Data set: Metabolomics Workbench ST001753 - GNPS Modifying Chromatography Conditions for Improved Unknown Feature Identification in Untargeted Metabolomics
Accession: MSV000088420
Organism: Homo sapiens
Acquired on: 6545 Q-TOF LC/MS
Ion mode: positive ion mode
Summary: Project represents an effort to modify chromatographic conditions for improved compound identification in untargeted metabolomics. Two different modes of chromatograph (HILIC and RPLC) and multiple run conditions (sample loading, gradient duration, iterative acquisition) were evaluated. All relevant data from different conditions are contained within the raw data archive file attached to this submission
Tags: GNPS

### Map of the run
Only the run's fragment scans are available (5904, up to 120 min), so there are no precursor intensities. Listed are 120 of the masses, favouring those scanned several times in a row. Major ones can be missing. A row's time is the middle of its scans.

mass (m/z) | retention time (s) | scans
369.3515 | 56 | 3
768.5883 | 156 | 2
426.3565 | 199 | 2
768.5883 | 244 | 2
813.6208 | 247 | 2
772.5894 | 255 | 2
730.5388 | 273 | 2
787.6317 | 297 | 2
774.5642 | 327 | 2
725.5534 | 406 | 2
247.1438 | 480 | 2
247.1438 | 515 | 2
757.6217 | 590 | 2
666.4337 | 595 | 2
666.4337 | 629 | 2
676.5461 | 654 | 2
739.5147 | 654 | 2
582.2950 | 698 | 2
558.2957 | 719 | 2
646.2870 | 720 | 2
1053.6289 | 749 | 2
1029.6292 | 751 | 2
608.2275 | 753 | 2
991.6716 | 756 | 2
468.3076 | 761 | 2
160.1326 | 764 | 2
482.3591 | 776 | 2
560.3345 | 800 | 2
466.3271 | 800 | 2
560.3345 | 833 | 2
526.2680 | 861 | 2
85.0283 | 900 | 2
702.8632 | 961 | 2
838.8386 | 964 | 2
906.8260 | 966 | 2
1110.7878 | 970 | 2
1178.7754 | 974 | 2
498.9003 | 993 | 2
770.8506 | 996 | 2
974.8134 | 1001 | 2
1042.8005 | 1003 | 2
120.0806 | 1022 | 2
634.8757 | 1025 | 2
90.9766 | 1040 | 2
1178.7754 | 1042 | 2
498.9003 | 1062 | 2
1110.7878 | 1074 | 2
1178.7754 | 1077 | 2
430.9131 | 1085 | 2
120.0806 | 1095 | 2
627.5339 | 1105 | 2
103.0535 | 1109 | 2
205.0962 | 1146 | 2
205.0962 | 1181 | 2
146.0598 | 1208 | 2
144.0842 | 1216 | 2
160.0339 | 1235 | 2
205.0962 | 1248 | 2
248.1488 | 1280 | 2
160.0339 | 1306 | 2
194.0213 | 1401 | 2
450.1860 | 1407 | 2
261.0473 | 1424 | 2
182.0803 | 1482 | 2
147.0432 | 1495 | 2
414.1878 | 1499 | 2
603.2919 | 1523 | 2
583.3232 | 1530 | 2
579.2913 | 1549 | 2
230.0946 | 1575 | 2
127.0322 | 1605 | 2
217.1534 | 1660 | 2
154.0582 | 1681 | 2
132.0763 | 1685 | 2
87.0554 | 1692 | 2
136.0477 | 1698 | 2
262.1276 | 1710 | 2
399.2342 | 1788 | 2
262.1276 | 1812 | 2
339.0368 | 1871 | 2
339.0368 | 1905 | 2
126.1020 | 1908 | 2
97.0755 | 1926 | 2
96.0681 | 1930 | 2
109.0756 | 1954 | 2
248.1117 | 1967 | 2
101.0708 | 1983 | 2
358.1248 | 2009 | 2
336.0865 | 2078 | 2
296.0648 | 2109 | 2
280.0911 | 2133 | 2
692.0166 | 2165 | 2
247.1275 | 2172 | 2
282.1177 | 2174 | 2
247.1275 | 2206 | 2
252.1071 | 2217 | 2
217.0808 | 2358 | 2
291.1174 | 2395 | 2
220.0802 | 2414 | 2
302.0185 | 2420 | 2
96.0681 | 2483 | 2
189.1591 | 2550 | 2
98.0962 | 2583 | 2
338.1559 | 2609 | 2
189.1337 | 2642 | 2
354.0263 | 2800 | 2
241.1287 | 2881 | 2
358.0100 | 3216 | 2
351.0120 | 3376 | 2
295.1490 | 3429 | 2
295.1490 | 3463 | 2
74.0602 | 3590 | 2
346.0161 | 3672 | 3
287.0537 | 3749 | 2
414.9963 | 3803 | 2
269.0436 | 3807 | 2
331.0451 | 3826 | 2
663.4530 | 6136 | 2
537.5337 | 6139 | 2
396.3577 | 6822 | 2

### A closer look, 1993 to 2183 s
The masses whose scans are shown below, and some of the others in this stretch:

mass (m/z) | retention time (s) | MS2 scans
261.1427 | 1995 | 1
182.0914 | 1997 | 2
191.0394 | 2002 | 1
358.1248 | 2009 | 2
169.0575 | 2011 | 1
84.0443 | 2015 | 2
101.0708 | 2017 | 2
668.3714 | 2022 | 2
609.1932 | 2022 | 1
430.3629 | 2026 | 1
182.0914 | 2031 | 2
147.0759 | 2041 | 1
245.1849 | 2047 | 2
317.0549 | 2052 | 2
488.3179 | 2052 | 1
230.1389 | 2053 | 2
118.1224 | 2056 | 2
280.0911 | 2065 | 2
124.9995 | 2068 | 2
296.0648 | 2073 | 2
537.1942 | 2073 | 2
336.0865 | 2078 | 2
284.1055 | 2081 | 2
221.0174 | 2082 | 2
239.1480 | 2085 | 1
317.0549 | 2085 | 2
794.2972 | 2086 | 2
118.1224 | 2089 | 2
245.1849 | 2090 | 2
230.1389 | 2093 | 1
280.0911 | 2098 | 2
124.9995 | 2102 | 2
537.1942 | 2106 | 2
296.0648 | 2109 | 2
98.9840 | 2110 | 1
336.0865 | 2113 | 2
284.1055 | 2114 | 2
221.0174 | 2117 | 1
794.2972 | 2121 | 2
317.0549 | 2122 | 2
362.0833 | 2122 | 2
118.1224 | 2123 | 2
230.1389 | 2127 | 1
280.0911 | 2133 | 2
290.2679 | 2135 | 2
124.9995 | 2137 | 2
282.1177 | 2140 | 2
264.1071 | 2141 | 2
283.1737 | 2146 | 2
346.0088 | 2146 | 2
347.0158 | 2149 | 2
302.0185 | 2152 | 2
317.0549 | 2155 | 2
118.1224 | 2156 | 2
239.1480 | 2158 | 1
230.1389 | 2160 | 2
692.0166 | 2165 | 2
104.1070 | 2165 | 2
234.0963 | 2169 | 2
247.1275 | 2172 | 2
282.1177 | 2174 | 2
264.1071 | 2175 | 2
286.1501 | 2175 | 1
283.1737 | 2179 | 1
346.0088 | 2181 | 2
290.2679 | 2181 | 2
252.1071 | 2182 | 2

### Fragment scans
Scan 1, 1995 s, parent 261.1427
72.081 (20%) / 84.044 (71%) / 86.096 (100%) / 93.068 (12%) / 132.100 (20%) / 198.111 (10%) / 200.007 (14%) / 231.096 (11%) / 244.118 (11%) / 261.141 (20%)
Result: [M+H]+ of C11H20N2O5; a weak lead is 2-[[(4S)-4-amino-4-carboxybutanoyl]amino]hexanoic acid, CCCCC(NC(=O)CCC(N)C(=O)O)C(=O)O or something close to it.
Annotated peaks: 261.141: precursor; 244.118: C11H18NO5+; 231.096: C9H15N2O5+; 198.111: C10H16NO3+; 86.096: C5H12N+; 84.044: C4H6NO+; 72.081: C4H10N+

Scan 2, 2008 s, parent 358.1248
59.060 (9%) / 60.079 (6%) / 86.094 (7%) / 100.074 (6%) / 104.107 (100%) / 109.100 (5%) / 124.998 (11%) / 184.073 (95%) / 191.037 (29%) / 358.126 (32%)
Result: A weak lead: LPC 4:1;O2, C12H24NO9P, [M+H]+. A better scan would help confirm this.
Annotated peaks: 358.126: precursor; 184.073: C5H15NO4P+; 109.100: C8H13+; 104.107: C5H14NO+; 60.079: C3H10N+

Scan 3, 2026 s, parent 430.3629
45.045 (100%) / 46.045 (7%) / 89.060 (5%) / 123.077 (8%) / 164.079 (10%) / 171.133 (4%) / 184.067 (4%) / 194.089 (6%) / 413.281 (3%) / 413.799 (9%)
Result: Small ions: 89.060 C4H9O2+. Tentative formulas, best first: C23H48N3O4+ 0.14.

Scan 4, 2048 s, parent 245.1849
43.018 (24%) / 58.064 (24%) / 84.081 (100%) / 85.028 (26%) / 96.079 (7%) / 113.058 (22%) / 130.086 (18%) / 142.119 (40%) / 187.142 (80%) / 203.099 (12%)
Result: Small ions: 84.081 C5H10N+, 43.018 C2H3O+.

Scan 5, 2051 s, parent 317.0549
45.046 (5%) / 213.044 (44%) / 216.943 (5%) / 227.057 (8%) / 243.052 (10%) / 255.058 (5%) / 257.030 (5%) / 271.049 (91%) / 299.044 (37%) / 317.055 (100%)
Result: Mass differences fit H2O to 299.044, CH2O2 to 271.049.

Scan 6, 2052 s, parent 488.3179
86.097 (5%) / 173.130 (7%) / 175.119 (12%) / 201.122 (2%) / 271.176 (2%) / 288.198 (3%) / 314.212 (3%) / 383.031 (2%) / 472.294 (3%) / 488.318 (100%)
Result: Likely formula C21H41N7O6 ([M+H]+, ion C21H42N7O6+).
Annotated peaks: 488.318: precursor; 271.176: C12H23N4O3+; 201.122: C9H17N2O3+; 175.119: C6H15N4O2+; 86.097: C5H12N+

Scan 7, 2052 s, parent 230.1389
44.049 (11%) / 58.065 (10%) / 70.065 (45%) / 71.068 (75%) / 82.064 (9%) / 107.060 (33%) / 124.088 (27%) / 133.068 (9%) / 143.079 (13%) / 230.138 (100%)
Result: Likely formula C12H15N5 ([M+H]+, ion C12H16N5+). A better scan would help confirm this.
Structure candidates for C12H15N5 [M+H]+, most likely first: 0.17 Cc1cc(Nc2cc(C)nc(C)n2)nc(C)n1; 0.15 Cc1cc(C)nc(Nc2nc(C)cc(C)n2)n1; 0.68 something else
Annotated peaks: 230.138: precursor; 124.088: C6H10N3+; 107.060: C6H7N2+; 82.064: C5H8N+; 70.065: C4H8N+; 58.065: C3H8N+; 44.049: C2H6N+

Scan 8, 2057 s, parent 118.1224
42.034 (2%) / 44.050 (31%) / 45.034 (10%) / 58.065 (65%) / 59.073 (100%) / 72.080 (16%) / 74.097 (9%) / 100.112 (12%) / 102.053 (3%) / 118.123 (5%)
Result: Likely N,N-Diethylethanolamine, CCN(CC)CCO (C6H15NO, [M+H]+). Likely class: Organonitrogen compounds.
Structure candidates for C6H15NO [M+H]+, most likely first: 0.80 N,N-Diethylethanolamine, CCN(CC)CCO; 0.20 something else
Annotated peaks: 118.123: precursor; 100.112: C6H14N+; 74.097: C4H12N+; 72.080: C4H10N+; 58.065: C3H8N+; 45.034: C2H5O+; 44.050: C2H6N+

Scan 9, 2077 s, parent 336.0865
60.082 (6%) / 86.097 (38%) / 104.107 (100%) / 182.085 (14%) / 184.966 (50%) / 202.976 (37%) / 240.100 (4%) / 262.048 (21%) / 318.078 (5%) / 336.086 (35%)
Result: Small ions: 104.107 C5H14NO+, 86.097 C5H12N+.

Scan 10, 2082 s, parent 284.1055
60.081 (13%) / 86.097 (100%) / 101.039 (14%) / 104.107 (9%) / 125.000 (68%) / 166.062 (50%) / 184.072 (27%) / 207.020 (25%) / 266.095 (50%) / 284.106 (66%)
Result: Mass differences fit H2O to 266.095. Small ions: 104.107 C5H14NO+, 101.039 C8H5+, 86.097 C5H12N+, 60.081 C3H10N+. Tentative formulas, best first: C13H19NO4P+ 0.45.

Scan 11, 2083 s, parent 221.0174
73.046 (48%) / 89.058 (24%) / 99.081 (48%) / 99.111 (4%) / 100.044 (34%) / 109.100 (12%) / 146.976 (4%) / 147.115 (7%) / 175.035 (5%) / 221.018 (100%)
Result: Best ion formula, uncertain: C8H14BrO2+. A better scan would help confirm this.

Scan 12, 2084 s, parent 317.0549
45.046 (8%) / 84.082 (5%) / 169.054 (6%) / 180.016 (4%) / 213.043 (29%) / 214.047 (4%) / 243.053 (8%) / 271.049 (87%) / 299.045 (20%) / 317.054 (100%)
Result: Mass differences fit H2O to 299.045, CH2O2 to 271.049. Small ions: 84.082 C5H10N+. Tentative formulas, best first: C10H13N4O6S+ 0.45.

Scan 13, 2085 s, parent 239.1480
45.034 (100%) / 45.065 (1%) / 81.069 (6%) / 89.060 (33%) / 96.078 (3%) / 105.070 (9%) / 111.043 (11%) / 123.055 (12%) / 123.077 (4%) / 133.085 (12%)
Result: [M+H]+ of C10H22O6; probably pentaethylene glycol, OCCOCCOCCOCCOCCO or a near isomer.
Structure candidates for C10H22O6 [M+H]+, most likely first: 0.37 pentaethylene glycol, OCCOCCOCCOCCOCCO; 0.63 something else
Annotated peaks: 133.085: C6H13O3+; 111.043: C6H7O2+; 105.070: C8H9+; 89.060: C4H9O2+; 81.069: C6H9+; 45.034: C2H5O+

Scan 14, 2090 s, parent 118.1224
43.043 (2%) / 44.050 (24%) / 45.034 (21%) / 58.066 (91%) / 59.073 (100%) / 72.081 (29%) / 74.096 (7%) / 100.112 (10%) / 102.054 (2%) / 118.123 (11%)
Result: Likely N,N-Diethylethanolamine, CCN(CC)CCO (C6H15NO, [M+H]+). Likely class: Organonitrogen compounds.
Structure candidates for C6H15NO [M+H]+, most likely first: 0.80 N,N-Diethylethanolamine, CCN(CC)CCO; 0.20 something else
Annotated peaks: 118.123: precursor; 100.112: C6H14N+; 74.096: C4H12N+; 72.081: C4H10N+; 58.066: C3H8N+; 45.034: C2H5O+; 44.050: C2H6N+

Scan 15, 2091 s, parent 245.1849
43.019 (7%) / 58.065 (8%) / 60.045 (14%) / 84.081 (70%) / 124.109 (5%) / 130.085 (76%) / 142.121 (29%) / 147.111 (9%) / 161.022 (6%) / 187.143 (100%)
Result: Likely formula C12H24N2O3 ([M+H]+, ion C12H25N2O3+).
Structure candidates for C12H24N2O3 [M+H]+, most likely first: 0.13 CC(=O)CC(C)(C)NCCCCC(N)C(=O)O (in silico); 0.87 something else
Annotated peaks: 187.143: C9H19N2O2+; 130.085: C6H12NO2+; 84.081: C5H10N+; 60.045: C2H6NO+; 58.065: C3H8N+; 43.019: C2H3O+

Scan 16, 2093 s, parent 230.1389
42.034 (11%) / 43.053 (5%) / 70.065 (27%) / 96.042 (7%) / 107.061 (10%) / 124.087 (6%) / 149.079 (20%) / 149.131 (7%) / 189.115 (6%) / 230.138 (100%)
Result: Best ion formula, uncertain: C11H20NO4+.

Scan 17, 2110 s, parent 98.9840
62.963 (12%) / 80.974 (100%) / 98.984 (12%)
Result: Best ion formula, uncertain: CH4ClO3+. A better scan would help confirm this.
Structure candidates for CH3ClO3 [M+H]+, most likely first: 0.29 chloromethanetriol, OC(O)(O)Cl; 0.71 something else
Annotated peaks: 98.984: precursor; 80.974: CH2ClO2+; 62.963: CClO+

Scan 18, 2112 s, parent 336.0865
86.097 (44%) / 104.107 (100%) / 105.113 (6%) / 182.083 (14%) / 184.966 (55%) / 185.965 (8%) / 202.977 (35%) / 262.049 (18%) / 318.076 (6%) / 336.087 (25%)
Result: Small ions: 104.107 C5H14NO+, 86.097 C5H12N+.

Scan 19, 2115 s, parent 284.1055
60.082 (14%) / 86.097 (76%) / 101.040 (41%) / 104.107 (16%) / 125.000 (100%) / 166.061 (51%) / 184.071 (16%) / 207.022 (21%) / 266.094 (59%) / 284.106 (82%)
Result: Small ions: 104.107 C5H14NO+, 101.040 C8H5+, 86.097 C5H12N+, 60.082 C3H10N+.

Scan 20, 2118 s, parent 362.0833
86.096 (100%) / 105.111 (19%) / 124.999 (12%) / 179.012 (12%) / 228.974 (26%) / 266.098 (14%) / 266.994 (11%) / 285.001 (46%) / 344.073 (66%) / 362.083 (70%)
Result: Mass differences fit H2O to 344.073. Tentative formulas, best first: C15H17NNaO8+ 0.63; C12H16N3O10+ 0.22. Top candidate: [M+Na]+ of C15H17NO8. Under C15H17NNaO8+: fragments: 344.073 C15H15NNaO7+, 86.096 C5H12N+.

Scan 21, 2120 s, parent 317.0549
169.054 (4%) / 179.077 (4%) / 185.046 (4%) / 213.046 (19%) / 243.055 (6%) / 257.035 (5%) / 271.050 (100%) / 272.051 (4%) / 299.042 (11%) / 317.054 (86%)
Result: Mass differences fit CH2O2 to 271.050. Tentative formulas, best first: C10H13N4O6S+ 0.44.

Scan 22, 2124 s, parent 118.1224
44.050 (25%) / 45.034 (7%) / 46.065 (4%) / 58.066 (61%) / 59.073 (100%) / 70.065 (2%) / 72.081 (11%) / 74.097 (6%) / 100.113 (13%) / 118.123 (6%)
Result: Likely N,N-Diethylethanolamine, CCN(CC)CCO (C6H15NO, [M+H]+).
Structure candidates for C6H15NO [M+H]+, most likely first: 0.80 N,N-Diethylethanolamine, CCN(CC)CCO; 0.20 something else
Annotated peaks: 118.123: precursor; 100.113: C6H14N+; 74.097: C4H12N+; 72.081: C4H10N+; 58.066: C3H8N+; 46.065: C2H8N+; 45.034: C2H5O+; 44.050: C2H6N+

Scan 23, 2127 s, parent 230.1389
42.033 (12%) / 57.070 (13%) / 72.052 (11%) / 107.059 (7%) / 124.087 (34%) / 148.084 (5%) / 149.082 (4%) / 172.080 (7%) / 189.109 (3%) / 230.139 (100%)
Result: Best ion formula, uncertain: C12H16N5+. A better scan would help confirm this.
Annotated peaks: 230.139: precursor; 149.082: C7H9N4+; 124.087: C6H10N3+; 107.059: C6H7N2+; 57.070: C4H9+; 42.033: C2H4N+

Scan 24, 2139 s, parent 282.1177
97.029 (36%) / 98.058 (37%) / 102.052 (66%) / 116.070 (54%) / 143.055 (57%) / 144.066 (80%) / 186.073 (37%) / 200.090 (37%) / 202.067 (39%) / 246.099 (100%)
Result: Best ion formula, uncertain: C10H20NO8+.
Annotated peaks: 246.099: C10H16NO6+; 200.090: C9H14NO4+; 144.066: C6H10NO3+; 116.070: C5H10NO2+; 97.029: C5H5O2+

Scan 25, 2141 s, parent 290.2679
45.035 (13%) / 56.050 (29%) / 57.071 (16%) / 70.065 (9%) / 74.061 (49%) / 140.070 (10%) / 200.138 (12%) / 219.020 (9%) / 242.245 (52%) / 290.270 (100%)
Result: The ion is C16H36NO3+. A better scan would help confirm this.
Annotated peaks: 290.270: precursor; 74.061: C3H8NO+; 70.065: C4H8N+; 57.071: C4H9+; 56.050: C3H6N+; 45.035: C2H5O+

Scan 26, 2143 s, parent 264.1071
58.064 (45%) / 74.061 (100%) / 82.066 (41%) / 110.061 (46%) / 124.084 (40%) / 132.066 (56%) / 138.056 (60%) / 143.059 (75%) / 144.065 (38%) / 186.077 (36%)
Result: Best ion formula, uncertain: C10H18NO7+.
Annotated peaks: 186.077: C8H12NO4+; 144.065: C6H10NO3+; 138.056: C7H8NO2+; 132.066: C5H10NO3+; 110.061: C6H8NO+; 82.066: C5H8N+; 74.061: C3H8NO+; 58.064: C3H8N+

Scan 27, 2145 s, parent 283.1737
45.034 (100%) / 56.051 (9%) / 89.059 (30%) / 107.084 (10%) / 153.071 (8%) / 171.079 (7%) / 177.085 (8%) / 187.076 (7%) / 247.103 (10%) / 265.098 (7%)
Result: Best ion formula, uncertain: C12H27O7+. A better scan would help confirm this.
Structure candidates for C12H26O7 [M+H]+, most likely first: 0.25 Hexaethylene glycol, OCCOCCOCCOCCOCCOCCO; 0.75 something else
Annotated peaks: 107.084: C8H11+; 89.059: C4H9O2+; 45.034: C2H5O+

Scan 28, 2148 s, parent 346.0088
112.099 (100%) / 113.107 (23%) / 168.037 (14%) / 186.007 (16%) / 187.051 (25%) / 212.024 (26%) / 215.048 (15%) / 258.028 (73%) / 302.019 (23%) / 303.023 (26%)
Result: Mass differences fit CO2 to 302.019. Small ions: 113.107 C6H13N2+.

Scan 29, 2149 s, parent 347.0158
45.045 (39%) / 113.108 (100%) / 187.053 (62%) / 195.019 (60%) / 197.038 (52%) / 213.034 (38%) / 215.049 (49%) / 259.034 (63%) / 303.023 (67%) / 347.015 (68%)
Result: Small ions: 113.108 C6H13N2+.

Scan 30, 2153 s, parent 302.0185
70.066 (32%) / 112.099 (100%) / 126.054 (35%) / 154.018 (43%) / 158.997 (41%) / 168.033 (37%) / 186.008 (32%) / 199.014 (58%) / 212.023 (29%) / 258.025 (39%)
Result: Small ions: 70.066 C4H8N+.

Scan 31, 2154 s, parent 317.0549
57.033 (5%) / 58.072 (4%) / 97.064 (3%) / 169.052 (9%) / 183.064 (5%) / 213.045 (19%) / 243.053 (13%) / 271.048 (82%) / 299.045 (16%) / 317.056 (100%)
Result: Mass differences fit H2O to 299.045, CH2O2 to 271.048. Small ions: 57.033 C3H5O+. Tentative formulas, best first: C10H13N4O6S+ 0.45.

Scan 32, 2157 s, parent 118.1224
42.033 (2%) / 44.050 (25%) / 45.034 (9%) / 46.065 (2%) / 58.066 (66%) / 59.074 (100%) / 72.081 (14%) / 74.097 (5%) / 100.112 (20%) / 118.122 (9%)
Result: Likely N,N-Diethylethanolamine, CCN(CC)CCO (C6H15NO, [M+H]+). Likely class: Organonitrogen compounds.
Structure candidates for C6H15NO [M+H]+, most likely first: 0.80 N,N-Diethylethanolamine, CCN(CC)CCO; 0.20 something else
Annotated peaks: 118.122: precursor; 100.112: C6H14N+; 74.097: C4H12N+; 72.081: C4H10N+; 58.066: C3H8N+; 45.034: C2H5O+; 44.050: C2H6N+

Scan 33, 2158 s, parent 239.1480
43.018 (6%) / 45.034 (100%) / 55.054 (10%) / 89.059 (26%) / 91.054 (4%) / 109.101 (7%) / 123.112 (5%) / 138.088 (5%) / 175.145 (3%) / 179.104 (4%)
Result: Tentatively pentaethylene glycol, OCCOCCOCCOCCOCCO (C10H22O6, [M+H]+).
Structure candidates for C10H22O6 [M+H]+, most likely first: 0.50 pentaethylene glycol, OCCOCCOCCOCCOCCO; 0.50 something else
Annotated peaks: 109.101: C8H13+; 91.054: C7H7+; 89.059: C4H9O2+; 55.054: C4H7+; 45.034: C2H5O+; 43.018: C2H3O+

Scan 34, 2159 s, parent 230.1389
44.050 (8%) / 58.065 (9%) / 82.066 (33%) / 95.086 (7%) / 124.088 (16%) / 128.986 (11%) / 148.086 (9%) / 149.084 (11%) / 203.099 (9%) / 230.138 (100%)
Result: Likely formula C12H15N5 ([M+H]+, ion C12H16N5+). A better scan would help confirm this.
Structure candidates for C12H15N5 [M+H]+, most likely first: 0.17 Cc1cc(Nc2cc(C)nc(C)n2)nc(C)n1; 0.15 Cc1cc(C)nc(Nc2nc(C)cc(C)n2)n1; 0.68 something else
Annotated peaks: 230.138: precursor; 148.086: C8H10N3+; 124.088: C6H10N3+; 95.086: C7H11+; 82.066: C5H8N+; 58.065: C3H8N+; 44.050: C2H6N+

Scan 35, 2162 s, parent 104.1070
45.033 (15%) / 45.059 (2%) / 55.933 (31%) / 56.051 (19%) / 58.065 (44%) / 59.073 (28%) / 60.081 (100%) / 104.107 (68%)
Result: Likely Choline, C[N+](C)(C)CCO (C5H14NO, [M]+).
Structure candidates for C5H14NO [M]+, most likely first: 0.90 Choline, C[N+](C)(C)CCO; 0.10 something else
Annotated peaks: 104.107: precursor; 60.081: C3H10N+ protonated trimethylamine; 58.065: C3H8N+ dimethyliminium; 45.033: C2H5O+

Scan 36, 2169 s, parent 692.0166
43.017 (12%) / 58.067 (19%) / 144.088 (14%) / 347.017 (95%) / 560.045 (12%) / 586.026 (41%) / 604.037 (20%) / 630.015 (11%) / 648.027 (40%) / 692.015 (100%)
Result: Mass differences fit CO2 to 648.027. Small ions: 43.017 C2H3O+.

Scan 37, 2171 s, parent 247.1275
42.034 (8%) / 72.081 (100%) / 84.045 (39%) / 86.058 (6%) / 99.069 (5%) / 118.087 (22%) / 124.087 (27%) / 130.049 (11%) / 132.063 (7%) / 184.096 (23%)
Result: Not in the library, but it fragments like gamma-Glutamylleucine (CC(C)CC(NC(=O)CCC(N)C(=O)O)C(=O)O) offset by -14.0157 = -CH2. That gives C10H18N2O5 ([M+H]+). Likely change: one CH2 fewer (demethylated form or lower homolog). The scaffold is a hypothesis.
Annotated peaks: 184.096: C9H14NO3+; 130.049: C5H8NO3+; 118.087: C5H12NO2+; 84.045: C4H6NO+; 72.081: C4H10N+; 42.034: C2H4N+

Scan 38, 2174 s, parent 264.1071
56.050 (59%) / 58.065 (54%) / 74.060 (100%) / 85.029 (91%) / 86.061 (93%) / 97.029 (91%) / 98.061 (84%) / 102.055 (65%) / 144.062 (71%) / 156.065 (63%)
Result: Mass differences fit C6H10O5 to 102.055. Tentative formulas, best first: C10H18NO7+ 0.89. Top candidate: [M+H]+ of C10H17NO7. Under C10H18NO7+: assigned product ions: 156.065 C7H10NO3+, 102.055 C4H8NO2+, 98.061 C5H8NO+, 97.029 C5H5O2+, 86.061 C4H8NO+, 85.029 C4H5O2+, 74.060 C3H8NO+, 58.065 C3H8N+, 56.050 C3H6N+.

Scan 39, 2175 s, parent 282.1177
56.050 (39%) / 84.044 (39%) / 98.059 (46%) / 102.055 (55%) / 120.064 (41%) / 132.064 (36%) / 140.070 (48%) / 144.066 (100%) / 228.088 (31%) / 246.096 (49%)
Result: Best ion formula, uncertain: C10H20NO8+.
Annotated peaks: 246.096: C10H16NO6+; 228.088: C10H14NO5+; 144.066: C6H10NO3+; 140.070: C7H10NO2+; 120.064: C4H10NO3+; 102.055: C4H8NO2+; 98.059: C5H8NO+; 84.044: C4H6NO+; 56.050: C3H6N+

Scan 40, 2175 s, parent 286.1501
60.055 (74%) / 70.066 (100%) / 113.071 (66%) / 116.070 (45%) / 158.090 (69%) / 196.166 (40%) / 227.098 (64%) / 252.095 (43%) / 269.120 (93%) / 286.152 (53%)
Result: Best ion formula, uncertain: C11H20N5O4+.

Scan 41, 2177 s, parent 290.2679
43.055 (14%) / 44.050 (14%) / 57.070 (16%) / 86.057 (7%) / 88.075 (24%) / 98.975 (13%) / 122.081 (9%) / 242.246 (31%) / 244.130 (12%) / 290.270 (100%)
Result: Best ion formula, uncertain: C16H36NO3+.
Structure candidates for C16H32O3 [M+NH4]+, most likely first: 0.23 16-hydroxypalmitic acid, O=C(O)CCCCCCCCCCCCCCCO; 0.04 hydroxyhexadecanoate, CCCCCCCCCCCCCCC(O)C(=O)O; 0.73 something else
Annotated peaks: 290.270: precursor; 242.246: C15H32NO+; 122.081: C4H12NO3+; 88.075: C4H10NO+; 57.070: C4H9+; 44.050: C2H6N+; 43.055: C3H7+

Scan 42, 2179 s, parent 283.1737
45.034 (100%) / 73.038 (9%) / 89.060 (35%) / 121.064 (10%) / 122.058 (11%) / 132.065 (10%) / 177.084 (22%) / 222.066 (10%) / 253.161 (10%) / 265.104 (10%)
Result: Likely formula C12H26O7 ([M+H]+, ion C12H27O7+). Likely class: Organooxygen compounds.
Annotated peaks: 121.064: C8H9O+; 89.060: C4H9O2+; 45.034: C2H5O+

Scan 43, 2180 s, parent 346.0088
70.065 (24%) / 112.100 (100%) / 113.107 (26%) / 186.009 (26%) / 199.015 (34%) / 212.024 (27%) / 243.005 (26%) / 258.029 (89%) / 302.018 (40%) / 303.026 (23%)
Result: Mass differences fit CO2 to 302.018. Small ions: 113.107 C6H13N2+, 70.065 C4H8N+.

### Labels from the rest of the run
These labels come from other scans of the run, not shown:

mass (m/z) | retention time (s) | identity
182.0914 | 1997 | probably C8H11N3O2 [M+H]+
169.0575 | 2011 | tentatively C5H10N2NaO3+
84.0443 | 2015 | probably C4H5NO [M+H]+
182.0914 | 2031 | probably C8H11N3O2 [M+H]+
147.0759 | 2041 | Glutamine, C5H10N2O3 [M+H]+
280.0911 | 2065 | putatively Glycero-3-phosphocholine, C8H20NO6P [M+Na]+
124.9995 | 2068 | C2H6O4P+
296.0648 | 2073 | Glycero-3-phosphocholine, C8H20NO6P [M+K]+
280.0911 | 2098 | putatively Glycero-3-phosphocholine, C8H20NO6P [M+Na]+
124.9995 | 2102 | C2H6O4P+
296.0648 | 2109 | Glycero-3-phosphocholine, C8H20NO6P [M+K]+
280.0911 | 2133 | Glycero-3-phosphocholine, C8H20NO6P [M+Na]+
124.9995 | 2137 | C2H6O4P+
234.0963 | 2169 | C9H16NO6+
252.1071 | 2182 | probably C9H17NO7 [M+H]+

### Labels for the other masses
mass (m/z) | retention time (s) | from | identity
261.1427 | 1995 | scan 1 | tentatively 2-[[(4S)-4-amino-4-carboxybutanoyl]amino]hexanoic acid or an isomer, C11H20N2O5 [M+H]+
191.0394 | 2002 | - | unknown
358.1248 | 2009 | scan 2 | tentatively LPC 4:1;O2, C12H24NO9P [M+H]+
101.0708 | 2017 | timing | probably [M+NH4]+ of the molecule that gives 84.0443 (C4H5NO)
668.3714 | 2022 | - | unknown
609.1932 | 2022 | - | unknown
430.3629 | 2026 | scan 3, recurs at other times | unknown (perhaps background, or a peak's tail)
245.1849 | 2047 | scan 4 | unknown
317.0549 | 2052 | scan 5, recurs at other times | unknown (perhaps background, or a peak's tail)
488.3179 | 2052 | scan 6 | probably C21H41N7O6 [M+H]+
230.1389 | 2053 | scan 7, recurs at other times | probably C12H15N5 [M+H]+ (perhaps background, or a peak's tail)
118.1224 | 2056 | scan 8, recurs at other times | likely N,N-Diethylethanolamine, C6H15NO [M+H]+, usually a lab contaminant (perhaps background, or a peak's tail)
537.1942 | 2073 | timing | probably [2M+Na]+ of the molecule that gives 296.0648 (Glycero-3-phosphocholine)
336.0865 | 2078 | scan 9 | unknown
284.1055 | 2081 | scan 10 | unknown
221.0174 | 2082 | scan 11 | tentatively C8H14BrO2+
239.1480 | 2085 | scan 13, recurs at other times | likely pentaethylene glycol or an isomer, C10H22O6 [M+H]+, usually a lab contaminant (perhaps background, or a peak's tail)
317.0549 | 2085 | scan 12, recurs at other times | unknown (perhaps background, or a peak's tail)
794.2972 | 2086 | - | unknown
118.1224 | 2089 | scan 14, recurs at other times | likely N,N-Diethylethanolamine, C6H15NO [M+H]+, usually a lab contaminant (perhaps background, or a peak's tail)
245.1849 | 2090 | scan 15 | probably C12H24N2O3 [M+H]+
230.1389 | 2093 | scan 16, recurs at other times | tentatively C11H20NO4+ (perhaps background, or a peak's tail)
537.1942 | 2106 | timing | probably [2M+Na]+ of the molecule that gives 296.0648 (Glycero-3-phosphocholine)
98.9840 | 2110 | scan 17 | tentatively CH4ClO3+
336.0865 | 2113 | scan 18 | unknown
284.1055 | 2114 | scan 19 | unknown
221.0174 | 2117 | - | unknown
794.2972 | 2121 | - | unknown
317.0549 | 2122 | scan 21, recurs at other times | unknown (perhaps background, or a peak's tail)
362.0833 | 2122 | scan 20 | unknown
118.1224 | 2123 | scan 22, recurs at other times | likely N,N-Diethylethanolamine, C6H15NO [M+H]+, usually a lab contaminant (perhaps background, or a peak's tail)
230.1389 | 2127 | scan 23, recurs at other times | tentatively C12H16N5+ (perhaps background, or a peak's tail)
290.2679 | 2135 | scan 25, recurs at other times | probably C16H36NO3+ (perhaps background, or a peak's tail)
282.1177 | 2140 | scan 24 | tentatively C10H20NO8+
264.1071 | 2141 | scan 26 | tentatively C10H18NO7+
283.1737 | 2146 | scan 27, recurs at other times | tentatively C12H27O7+ (perhaps background, or a peak's tail)
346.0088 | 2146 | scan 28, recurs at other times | unknown (perhaps background, or a peak's tail)
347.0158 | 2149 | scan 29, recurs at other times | unknown (perhaps background, or a peak's tail)
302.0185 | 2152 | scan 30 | unknown
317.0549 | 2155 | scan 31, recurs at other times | unknown (perhaps background, or a peak's tail)
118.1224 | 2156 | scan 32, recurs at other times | likely N,N-Diethylethanolamine, C6H15NO [M+H]+, usually a lab contaminant (perhaps background, or a peak's tail)
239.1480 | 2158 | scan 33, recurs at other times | tentatively pentaethylene glycol, C10H22O6 [M+H]+, usually a lab contaminant (perhaps background, or a peak's tail)
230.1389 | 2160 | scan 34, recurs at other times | probably C12H15N5 [M+H]+ (perhaps background, or a peak's tail)
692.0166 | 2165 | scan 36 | unknown
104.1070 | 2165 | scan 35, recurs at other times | likely Choline, C5H14NO [M]+ (perhaps background, or a peak's tail)
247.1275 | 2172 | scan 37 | probably C10H18N2O5 [M+H]+
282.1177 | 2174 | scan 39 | tentatively C10H20NO8+
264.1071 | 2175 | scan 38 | unknown
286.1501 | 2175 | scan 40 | tentatively C11H20N5O4+
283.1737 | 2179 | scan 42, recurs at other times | probably C12H26O7 [M+H]+ (perhaps background, or a peak's tail)
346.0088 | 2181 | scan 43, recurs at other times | unknown (perhaps background, or a peak's tail)
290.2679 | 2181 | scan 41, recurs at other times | tentatively C16H36NO3+ (perhaps background, or a peak's tail)

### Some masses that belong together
- At 2015 s, 2 masses probably come from one molecule, C4H5NO: 84.0443 [M+H]+ and 101.0708 [M+NH4]+.
- At 2073 s, 2 masses probably come from one molecule, Glycero-3-phosphocholine (C8H20NO6P): 296.0648 [M+K]+ and 537.1942 [2M+Na]+.
- At 2109 s, 2 masses probably come from one molecule, Glycero-3-phosphocholine (C8H20NO6P): 296.0648 [M+K]+ and 537.1942 [2M+Na]+.